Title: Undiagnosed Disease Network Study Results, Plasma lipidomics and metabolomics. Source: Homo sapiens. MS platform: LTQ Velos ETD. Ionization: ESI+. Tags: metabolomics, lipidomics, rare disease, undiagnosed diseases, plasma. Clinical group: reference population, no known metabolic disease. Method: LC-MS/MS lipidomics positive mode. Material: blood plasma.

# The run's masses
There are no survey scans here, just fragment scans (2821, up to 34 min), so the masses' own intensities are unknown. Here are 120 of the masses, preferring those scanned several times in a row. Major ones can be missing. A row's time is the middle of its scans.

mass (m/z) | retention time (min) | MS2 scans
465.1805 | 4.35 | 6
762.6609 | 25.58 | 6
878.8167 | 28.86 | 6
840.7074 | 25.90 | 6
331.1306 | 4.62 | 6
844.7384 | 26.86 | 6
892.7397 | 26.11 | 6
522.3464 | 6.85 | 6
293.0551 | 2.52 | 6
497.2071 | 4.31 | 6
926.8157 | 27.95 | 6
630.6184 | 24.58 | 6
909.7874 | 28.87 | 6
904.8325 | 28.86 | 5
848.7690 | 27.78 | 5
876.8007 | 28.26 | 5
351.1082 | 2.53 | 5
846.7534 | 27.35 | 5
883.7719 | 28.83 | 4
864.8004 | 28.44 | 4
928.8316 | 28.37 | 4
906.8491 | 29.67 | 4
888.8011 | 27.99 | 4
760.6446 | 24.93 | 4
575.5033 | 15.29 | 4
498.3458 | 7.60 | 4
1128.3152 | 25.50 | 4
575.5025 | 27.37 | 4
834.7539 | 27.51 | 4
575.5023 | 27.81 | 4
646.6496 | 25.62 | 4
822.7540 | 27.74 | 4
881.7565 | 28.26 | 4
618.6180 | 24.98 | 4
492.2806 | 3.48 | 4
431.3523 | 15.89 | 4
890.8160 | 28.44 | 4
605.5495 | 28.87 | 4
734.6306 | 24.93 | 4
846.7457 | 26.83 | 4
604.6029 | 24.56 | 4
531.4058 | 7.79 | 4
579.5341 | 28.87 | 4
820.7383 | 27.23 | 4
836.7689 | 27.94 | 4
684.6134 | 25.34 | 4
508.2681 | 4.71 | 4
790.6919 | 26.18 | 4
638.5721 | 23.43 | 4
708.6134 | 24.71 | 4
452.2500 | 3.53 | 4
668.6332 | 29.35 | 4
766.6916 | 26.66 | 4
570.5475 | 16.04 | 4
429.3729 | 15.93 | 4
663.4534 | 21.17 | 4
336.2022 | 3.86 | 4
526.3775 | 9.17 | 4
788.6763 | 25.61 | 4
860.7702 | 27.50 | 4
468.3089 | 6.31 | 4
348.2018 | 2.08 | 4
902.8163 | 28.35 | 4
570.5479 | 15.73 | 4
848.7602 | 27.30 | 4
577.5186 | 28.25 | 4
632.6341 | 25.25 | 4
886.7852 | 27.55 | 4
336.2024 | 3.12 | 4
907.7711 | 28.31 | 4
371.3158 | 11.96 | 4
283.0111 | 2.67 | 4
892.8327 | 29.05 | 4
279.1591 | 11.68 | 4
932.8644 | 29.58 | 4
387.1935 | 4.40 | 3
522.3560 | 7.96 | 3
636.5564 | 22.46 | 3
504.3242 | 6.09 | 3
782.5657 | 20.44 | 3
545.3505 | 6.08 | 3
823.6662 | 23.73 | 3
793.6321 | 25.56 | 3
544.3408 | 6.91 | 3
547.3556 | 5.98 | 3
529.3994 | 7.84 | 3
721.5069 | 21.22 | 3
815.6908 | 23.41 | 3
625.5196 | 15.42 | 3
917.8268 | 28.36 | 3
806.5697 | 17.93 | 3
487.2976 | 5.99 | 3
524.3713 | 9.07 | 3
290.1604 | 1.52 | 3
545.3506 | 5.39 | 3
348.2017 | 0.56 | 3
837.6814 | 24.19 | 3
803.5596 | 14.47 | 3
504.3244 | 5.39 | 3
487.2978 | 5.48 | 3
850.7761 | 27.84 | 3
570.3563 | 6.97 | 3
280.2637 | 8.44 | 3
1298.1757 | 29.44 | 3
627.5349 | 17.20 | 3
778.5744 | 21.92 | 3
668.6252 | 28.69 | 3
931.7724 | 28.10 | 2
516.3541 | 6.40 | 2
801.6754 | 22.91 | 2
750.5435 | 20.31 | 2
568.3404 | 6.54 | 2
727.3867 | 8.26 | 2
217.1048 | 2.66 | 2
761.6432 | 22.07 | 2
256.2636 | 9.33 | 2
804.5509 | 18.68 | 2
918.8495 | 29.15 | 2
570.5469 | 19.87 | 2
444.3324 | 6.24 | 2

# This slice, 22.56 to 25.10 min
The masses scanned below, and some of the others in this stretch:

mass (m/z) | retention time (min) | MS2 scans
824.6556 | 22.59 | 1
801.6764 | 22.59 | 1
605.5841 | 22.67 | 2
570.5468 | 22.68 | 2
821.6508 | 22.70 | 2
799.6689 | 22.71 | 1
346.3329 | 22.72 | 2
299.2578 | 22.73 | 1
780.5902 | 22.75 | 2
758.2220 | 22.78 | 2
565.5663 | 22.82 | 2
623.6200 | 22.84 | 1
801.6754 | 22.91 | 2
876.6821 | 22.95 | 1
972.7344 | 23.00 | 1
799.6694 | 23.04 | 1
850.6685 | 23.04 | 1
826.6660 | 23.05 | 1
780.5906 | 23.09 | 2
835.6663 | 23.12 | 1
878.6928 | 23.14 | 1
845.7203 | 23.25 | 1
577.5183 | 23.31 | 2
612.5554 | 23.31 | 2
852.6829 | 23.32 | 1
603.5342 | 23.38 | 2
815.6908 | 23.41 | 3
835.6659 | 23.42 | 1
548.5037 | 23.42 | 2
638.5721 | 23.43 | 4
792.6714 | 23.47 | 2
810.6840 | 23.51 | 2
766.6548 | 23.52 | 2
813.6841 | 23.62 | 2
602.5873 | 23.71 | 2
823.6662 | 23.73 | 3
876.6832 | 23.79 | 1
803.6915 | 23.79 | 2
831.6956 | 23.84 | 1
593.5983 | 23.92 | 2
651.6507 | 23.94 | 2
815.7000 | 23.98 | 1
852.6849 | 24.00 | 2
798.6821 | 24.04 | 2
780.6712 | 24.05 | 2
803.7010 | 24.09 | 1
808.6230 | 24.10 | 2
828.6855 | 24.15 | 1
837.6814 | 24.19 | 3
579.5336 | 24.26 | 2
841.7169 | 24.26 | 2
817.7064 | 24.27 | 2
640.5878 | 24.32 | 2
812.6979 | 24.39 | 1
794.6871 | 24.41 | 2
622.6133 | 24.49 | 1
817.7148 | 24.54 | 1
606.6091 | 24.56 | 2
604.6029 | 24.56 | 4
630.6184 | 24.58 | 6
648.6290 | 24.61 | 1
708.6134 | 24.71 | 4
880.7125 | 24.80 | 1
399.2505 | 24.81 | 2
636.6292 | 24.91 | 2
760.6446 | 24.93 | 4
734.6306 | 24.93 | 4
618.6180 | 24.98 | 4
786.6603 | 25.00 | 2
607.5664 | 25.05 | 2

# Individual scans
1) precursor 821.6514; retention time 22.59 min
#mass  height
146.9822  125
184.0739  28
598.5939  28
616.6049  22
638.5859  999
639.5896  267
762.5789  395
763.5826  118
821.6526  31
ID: Likely formula C46H91N2O6P ([M+Na]+, ion C46H91N2NaO6P+). Class: Sphingolipids.
Annotated peaks:
- 146.9822 C2H5NaO4P+
- 762.5789 C43H82NNaO6P+ (loss of C3H9N)
- 821.6526 C46H91N2NaO6P+ (precursor)

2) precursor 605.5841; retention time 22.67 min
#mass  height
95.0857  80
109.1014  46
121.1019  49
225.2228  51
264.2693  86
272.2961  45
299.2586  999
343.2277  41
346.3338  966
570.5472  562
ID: Losses from the precursor: H2O + NH3 to 570.5472. Low-mass fragments fit 95.0857 C7H11+. No confident formula. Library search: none.

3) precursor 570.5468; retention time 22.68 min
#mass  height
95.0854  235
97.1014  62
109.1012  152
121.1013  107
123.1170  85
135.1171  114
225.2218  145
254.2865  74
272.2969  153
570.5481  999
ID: Ion formula probably C35H72NO4+. A better scan would help confirm this.
Annotated peaks:
- 95.0854 C7H11+
- 97.1014 C7H13+
- 109.1012 C8H13+
- 121.1013 C9H13+
- 123.1170 C9H15+
- 135.1171 C10H15+
- 225.2218 C15H29O+
- 570.5481 C35H72NO4+ (precursor)

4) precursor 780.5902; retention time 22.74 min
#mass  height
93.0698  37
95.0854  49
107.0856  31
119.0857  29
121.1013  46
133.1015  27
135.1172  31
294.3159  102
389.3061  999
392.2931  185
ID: The ion is C45H83NO7P+. Class: Glycerophospholipids.
Annotated peaks:
- 95.0854 C7H11+
- 121.1013 C9H13+
- 294.3159 C20H40N+
- 389.3061 C25H41O3+
- 392.2931 C20H43NO4P+

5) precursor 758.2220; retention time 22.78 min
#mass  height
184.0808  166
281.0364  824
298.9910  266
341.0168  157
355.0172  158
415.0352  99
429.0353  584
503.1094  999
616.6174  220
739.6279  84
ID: Reads as siloxane background ion. A better scan would help confirm this.

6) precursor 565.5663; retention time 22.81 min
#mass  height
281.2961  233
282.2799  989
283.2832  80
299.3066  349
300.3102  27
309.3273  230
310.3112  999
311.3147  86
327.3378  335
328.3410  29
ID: Likely N-[2-(hexadecanoylamino)ethyl]octadecanamide, CCCCCCCCCCCCCCCCCC(=O)NCCNC(=O)CCCCCCCCCCCCCCC or a close isomer (C36H72N2O2, [M+H]+). Class: Fatty Acyls.
Annotated peaks:
- 281.2961 C18H37N2+
- 282.2799 C18H36NO+
- 299.3066 C18H39N2O+
- 309.3273 C20H41N2+
- 310.3112 C20H40NO+
- 327.3378 C20H43N2O+

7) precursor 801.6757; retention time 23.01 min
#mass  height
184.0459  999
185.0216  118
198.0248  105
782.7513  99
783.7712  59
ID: Ion formula probably C46H92N2O6P+. What was isolated is the M+2 isotope of that ion.

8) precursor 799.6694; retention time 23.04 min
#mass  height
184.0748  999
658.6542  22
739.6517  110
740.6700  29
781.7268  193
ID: SM 41:2;O2, C46H91N2O6P, [M+H]+; sphingomyelin by its class-specific fragments. Sum composition; the individual chains are not resolved.
Annotated peaks:
- 739.6517 C44H88N2O4P+ (loss of C2H4O2)

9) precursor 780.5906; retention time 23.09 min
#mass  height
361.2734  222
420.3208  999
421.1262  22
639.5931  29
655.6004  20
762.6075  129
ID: Ion formula probably C45H83NO7P+. A better scan would help confirm this.

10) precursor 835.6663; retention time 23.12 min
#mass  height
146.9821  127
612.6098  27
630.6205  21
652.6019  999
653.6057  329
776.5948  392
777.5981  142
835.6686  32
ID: Likely formula C47H93N2O6P ([M+Na]+, ion C47H93N2NaO6P+). Class: Sphingolipids.
Annotated peaks:
- 146.9821 C2H5NaO4P+
- 776.5948 C44H84NNaO6P+ (loss of C3H9N)
- 835.6686 C47H93N2NaO6P+ (precursor)

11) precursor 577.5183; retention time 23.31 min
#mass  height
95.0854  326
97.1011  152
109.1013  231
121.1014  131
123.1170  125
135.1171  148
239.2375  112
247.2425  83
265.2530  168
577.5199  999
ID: The ion is C37H69O4+.
Annotated peaks:
- 95.0854 C7H11+
- 97.1011 C7H13+
- 109.1013 C8H13+
- 121.1014 C9H13+
- 123.1170 C9H15+
- 135.1171 C10H15+
- 239.2375 C16H31O+
- 247.2425 C18H31+
- 265.2530 C18H33O+
- 577.5199 C37H69O4+ (precursor)

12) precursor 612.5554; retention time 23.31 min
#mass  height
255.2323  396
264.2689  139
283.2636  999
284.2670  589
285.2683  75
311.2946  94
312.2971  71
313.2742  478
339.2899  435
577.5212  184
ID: Lipid: DG 16:0_18:1 (C37H70O5, [M+NH4]+).
Annotated peaks:
- 255.2323 C16H31O2+
- 264.2689 C18H34N+
- 283.2636 C18H35O2+
- 311.2946 C20H39O2+
- 313.2742 C19H37O3+
- 339.2899 C21H39O3+
- 577.5212 C37H69O4+ (loss of H2O + NH3)

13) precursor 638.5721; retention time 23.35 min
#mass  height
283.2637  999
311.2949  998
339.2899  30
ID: Likely formula C39H72O5 ([M+NH4]+, ion C39H76NO5+).
Annotated peaks:
- 283.2637 C18H35O2+
- 311.2949 C20H39O2+

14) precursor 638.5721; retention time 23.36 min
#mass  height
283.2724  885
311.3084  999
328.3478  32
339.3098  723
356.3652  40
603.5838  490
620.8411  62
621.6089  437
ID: The ion is C39H76NO5+. A better scan would help confirm this. Some main peaks are unassigned, so the spectrum may be mixed.

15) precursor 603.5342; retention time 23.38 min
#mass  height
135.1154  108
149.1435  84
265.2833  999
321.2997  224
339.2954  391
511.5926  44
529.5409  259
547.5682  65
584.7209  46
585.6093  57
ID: Ion formula probably C39H71O4+. Some main peaks are unassigned, so the spectrum may be mixed.

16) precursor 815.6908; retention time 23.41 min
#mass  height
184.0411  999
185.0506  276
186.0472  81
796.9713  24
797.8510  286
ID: Ion formula probably C47H94N2O6P+. What was isolated is the M+2 isotope of that ion.

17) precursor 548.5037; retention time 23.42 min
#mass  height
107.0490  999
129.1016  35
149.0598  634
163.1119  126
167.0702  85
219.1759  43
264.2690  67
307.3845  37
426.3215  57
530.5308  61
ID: Likely Irganox 1076, CCCCCCCCCCCCCCCCCCOC(=O)CCc1cc(C(C)(C)C)c(O)c(C(C)(C)C)c1 or a close isomer (C35H62O3, [M+NH4]+).
Annotated peaks:
- 107.0490 C7H7O+
- 149.0598 C9H9O2+
- 163.1119 C11H15O+
- 167.0702 C9H11O3+
- 264.2690 C18H34N+

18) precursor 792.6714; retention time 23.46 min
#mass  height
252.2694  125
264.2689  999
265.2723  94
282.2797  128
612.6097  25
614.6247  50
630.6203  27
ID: Probably HexCer 42:2;O2, C48H91NO8, as [M+H-H2O]+.
Annotated peaks:
- 252.2694 C17H34N+
- 264.2689 C18H34N+
- 282.2797 C18H36NO+
- 614.6247 C42H80NO+

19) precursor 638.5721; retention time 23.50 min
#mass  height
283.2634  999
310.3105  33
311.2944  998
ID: Likely formula C39H72O5 ([M+NH4]+, ion C39H76NO5+). Class: Glycerolipids.
Annotated peaks:
- 283.2634 C18H35O2+
- 311.2944 C20H39O2+

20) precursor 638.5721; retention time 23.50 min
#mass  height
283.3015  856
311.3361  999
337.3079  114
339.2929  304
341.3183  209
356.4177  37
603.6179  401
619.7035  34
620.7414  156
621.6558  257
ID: Ion formula probably C39H76NO5+. Some main peaks are unassigned, so the spectrum may be mixed.

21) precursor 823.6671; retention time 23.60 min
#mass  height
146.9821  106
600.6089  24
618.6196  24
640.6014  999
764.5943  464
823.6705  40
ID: Likely formula C46H93N2O6P ([M+Na]+, ion C46H93N2NaO6P+).
Annotated peaks:
- 146.9821 C2H5NaO4P+
- 764.5943 C43H84NNaO6P+ (loss of C3H9N)
- 823.6705 C46H93N2NaO6P+ (precursor)

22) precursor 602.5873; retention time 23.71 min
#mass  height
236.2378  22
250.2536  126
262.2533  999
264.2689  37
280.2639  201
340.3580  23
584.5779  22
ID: The ion is C40H76NO2+. Class: Fatty Acyls.
Annotated peaks:
- 250.2536 C17H32N+
- 262.2533 C18H32N+
- 280.2639 C18H34NO+

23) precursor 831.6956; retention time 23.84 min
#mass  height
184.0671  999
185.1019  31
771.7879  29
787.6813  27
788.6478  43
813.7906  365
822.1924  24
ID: Ion formula probably C47H96N2O7P+. This ion alone may not settle the call. Some main peaks are unassigned, so the spectrum may be mixed.

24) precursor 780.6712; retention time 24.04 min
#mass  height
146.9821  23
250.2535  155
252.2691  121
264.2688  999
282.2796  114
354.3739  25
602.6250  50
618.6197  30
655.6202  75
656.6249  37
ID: The ion is C47H90NO7+. Class: Sphingolipids.
Annotated peaks:
- 250.2535 C17H32N+
- 252.2691 C17H34N+
- 264.2688 C18H34N+
- 282.2796 C18H36NO+
- 602.6250 C41H80NO+

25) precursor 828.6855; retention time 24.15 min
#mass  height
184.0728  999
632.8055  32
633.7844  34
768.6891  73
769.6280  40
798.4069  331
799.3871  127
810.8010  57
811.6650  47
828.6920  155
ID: Level 3: PC O-40:2 | C48H94NO7P | [M+H]+.
Annotated peaks:
- 184.0728 C5H15NO4P+
- 828.6920 C48H95NO7P+ (precursor)

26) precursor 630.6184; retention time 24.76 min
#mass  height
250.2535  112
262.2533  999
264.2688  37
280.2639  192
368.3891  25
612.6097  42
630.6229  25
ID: The ion is C42H80NO2+.
Annotated peaks:
- 250.2535 C17H32N+
- 262.2533 C18H32N+
- 280.2639 C18H34NO+
- 612.6097 C42H78NO+ (loss of H2O)
- 630.6229 C42H80NO2+ (precursor)

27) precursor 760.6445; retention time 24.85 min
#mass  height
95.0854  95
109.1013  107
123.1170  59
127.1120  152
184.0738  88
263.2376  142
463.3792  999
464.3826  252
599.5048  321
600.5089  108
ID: Lipid: TG 44:4 (C47H82O6, [M+NH4]+).
Annotated peaks:
- 95.0854 C7H11+
- 109.1013 C8H13+
- 123.1170 C9H15+
- 127.1120 C8H15O+
- 263.2376 C18H31O+
- 463.3792 C29H51O4+
- 599.5048 C39H67O4+

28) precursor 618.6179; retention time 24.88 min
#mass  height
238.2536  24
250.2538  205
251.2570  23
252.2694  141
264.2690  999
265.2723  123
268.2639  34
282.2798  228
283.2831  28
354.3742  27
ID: The ion is C41H80NO2+.
Annotated peaks:
- 250.2538 C17H32N+
- 252.2694 C17H34N+
- 264.2690 C18H34N+
- 282.2798 C18H36NO+

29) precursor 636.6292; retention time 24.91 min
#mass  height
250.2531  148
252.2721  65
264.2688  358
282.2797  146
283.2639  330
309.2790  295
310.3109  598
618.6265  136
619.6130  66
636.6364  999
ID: Level 3: Cer 41:1;O2 | C41H81NO3 | [M+H]+.
Annotated peaks:
- 250.2531 C17H32N+
- 264.2688 C18H34N+
- 282.2797 C18H36NO+
- 283.2639 C18H35O2+
- 309.2790 C20H37O2+
- 310.3109 C20H40NO+
- 636.6364 C41H82NO3+ (precursor)

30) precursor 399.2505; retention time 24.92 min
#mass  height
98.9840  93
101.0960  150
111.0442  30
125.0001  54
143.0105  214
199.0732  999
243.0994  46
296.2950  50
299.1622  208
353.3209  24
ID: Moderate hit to Tri(butoxyethyl)phosphate, CCCCOCCOP(=O)(OCCOCCCC)OCCOCCCC; C18H39O7P as [M+H]+. The formula is firmer than the structure.
Annotated peaks:
- 98.9840 H4O4P+
- 101.0960 C6H13O+
- 125.0001 C2H6O4P+
- 143.0105 C2H8O5P+
- 199.0732 C6H16O5P+
- 243.0994 C8H20O6P+
- 299.1622 C12H28O6P+

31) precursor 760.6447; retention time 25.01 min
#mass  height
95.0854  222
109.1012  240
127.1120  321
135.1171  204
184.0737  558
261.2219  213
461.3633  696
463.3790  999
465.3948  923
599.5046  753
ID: triacylglycerol; TG 44:4; C47H82O6; [M+NH4]+. Only the total of carbons and double bonds is known.
Annotated peaks:
- 95.0854 C7H11+
- 109.1012 C8H13+
- 127.1120 C8H15O+
- 135.1171 C10H15+
- 261.2219 C18H29O+
- 461.3633 C29H49O4+
- 463.3790 C29H51O4+
- 465.3948 C29H53O4+
- 599.5046 C39H67O4+

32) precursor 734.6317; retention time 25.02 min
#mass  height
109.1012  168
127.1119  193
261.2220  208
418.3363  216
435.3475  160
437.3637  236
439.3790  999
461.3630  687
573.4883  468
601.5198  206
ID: [M+NH4]+ of TG 42:3, C45H80O6 (rule-based lipid annotation).
Annotated peaks:
- 109.1012 C8H13+
- 127.1119 C8H15O+
- 261.2220 C18H29O+
- 435.3475 C27H47O4+
- 437.3637 C27H49O4+
- 439.3790 C27H51O4+
- 461.3630 C29H49O4+
- 573.4883 C37H65O4+
- 601.5198 C39H69O4+

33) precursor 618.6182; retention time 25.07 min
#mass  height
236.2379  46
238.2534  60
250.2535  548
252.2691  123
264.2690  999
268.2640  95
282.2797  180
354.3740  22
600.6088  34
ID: Comes out with scan 29, and together they fit one molecule, C41H81NO3, as [M+H]+ there and [M+H-H2O]+ here. Cer 41:1;O2, C41H81NO3, [M+H-H2O]+; ceramide by its class-specific fragments.
Annotated peaks:
- 236.2379 C16H30N+
- 238.2534 C16H32N+
- 250.2535 C17H32N+
- 252.2691 C17H34N+
- 264.2690 C18H34N+
- 268.2640 C17H34NO+
- 282.2797 C18H36NO+

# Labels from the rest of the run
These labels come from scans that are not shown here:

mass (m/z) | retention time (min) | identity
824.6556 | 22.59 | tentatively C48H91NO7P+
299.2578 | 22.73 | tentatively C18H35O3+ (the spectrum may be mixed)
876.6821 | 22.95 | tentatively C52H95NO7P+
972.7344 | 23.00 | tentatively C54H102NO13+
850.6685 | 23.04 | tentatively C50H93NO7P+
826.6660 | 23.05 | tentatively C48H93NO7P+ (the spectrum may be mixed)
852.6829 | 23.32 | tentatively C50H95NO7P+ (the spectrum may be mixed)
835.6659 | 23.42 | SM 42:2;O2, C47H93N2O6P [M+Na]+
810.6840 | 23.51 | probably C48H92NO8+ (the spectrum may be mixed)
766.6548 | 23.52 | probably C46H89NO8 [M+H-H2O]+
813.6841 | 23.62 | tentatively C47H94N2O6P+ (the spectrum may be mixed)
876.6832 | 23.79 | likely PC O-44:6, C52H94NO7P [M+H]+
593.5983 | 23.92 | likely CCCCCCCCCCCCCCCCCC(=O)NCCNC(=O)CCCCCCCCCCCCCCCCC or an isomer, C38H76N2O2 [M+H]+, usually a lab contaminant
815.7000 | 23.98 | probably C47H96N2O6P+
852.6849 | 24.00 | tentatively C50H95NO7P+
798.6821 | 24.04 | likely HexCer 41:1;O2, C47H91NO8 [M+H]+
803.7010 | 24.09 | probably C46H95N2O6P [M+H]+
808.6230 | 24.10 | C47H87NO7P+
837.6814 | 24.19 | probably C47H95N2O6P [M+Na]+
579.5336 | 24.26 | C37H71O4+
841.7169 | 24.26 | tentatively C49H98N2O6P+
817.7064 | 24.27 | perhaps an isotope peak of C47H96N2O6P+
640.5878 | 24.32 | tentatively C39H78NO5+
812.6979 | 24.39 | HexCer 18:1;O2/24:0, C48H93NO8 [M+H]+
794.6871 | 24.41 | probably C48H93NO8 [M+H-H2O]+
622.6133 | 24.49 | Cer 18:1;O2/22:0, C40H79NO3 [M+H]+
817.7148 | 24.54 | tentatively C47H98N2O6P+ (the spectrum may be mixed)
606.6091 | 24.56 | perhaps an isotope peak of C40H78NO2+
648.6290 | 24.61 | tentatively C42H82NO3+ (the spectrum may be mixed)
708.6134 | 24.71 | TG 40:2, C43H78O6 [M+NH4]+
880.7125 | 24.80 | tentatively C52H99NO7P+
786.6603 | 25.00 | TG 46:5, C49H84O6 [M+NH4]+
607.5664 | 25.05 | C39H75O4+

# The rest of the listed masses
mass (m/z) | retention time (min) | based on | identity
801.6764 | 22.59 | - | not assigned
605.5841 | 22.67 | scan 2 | not assigned
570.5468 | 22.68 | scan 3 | tentatively C35H72NO4+
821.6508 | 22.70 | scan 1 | probably C46H91N2O6P [M+Na]+
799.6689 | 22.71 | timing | probably [M+H]+ of the molecule that gives 821.6508 (C46H91N2O6P)
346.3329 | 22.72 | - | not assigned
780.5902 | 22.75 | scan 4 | C45H83NO7P+
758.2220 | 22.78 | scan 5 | probably a siloxane background ion
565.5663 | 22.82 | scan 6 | likely N-[2-(hexadecanoylamino)ethyl]octadecanamide or an isomer, C36H72N2O2 [M+H]+, usually a lab contaminant
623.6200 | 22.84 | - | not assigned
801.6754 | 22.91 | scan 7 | perhaps an isotope peak of C46H92N2O6P+
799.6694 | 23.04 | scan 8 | SM 41:2;O2, C46H91N2O6P [M+H]+
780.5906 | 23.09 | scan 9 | tentatively C45H83NO7P+
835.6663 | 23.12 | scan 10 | probably C47H93N2O6P [M+Na]+
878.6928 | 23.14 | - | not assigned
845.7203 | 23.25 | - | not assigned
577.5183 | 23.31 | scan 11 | C37H69O4+
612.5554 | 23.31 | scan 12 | DG 16:0_18:1, C37H70O5 [M+NH4]+
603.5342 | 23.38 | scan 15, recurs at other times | tentatively C39H71O4+ (the spectrum may be mixed) (perhaps background, or a peak's tail)
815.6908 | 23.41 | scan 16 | perhaps an isotope peak of C47H94N2O6P+
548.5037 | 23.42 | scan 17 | likely Irganox 1076 or an isomer, C35H62O3 [M+NH4]+, usually a lab contaminant
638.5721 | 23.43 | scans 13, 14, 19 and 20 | probably C39H72O5 [M+NH4]+
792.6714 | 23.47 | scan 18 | likely HexCer 42:2;O2, C48H91NO8 [M+H-H2O]+
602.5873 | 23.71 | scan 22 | C40H76NO2+
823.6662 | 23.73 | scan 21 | probably C46H93N2O6P [M+Na]+
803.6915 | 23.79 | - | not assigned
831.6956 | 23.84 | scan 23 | tentatively C47H96N2O7P+ (the spectrum may be mixed)
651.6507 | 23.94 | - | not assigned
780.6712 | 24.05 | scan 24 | C47H90NO7+
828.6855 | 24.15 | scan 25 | PC O-40:2, C48H94NO7P [M+H]+
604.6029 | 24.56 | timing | probably [M+H-H2O]+ of the molecule that gives 622.6133 (Cer 18:1;O2/22:0)
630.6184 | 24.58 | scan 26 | C42H80NO2+
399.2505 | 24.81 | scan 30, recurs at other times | tentatively Tri(butoxyethyl)phosphate or an isomer, C18H39O7P [M+H]+, usually a lab contaminant (perhaps background, or a peak's tail)
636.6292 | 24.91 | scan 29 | Cer 41:1;O2, C41H81NO3 [M+H]+
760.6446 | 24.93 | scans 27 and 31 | TG 44:4, C47H82O6 [M+NH4]+
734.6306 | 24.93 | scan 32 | TG 42:3, C45H80O6 [M+NH4]+
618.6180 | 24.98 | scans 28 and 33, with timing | probably [M+H-H2O]+ of the molecule that gives 636.6292 (Cer 41:1;O2)

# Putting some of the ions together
- At 22.70 min, 2 masses probably come from one molecule, C46H91N2O6P: 821.6508 [M+Na]+ and 799.6689 [M+H]+.
- At 24.49 min, 2 masses probably come from one molecule, Cer 18:1;O2/22:0 (C40H79NO3): 622.6133 [M+H]+ and 604.6029 [M+H-H2O]+.
- At 24.91 min, 2 masses probably come from one molecule, Cer 41:1;O2 (C41H81NO3): 636.6292 [M+H]+ and 618.6180 [M+H-H2O]+.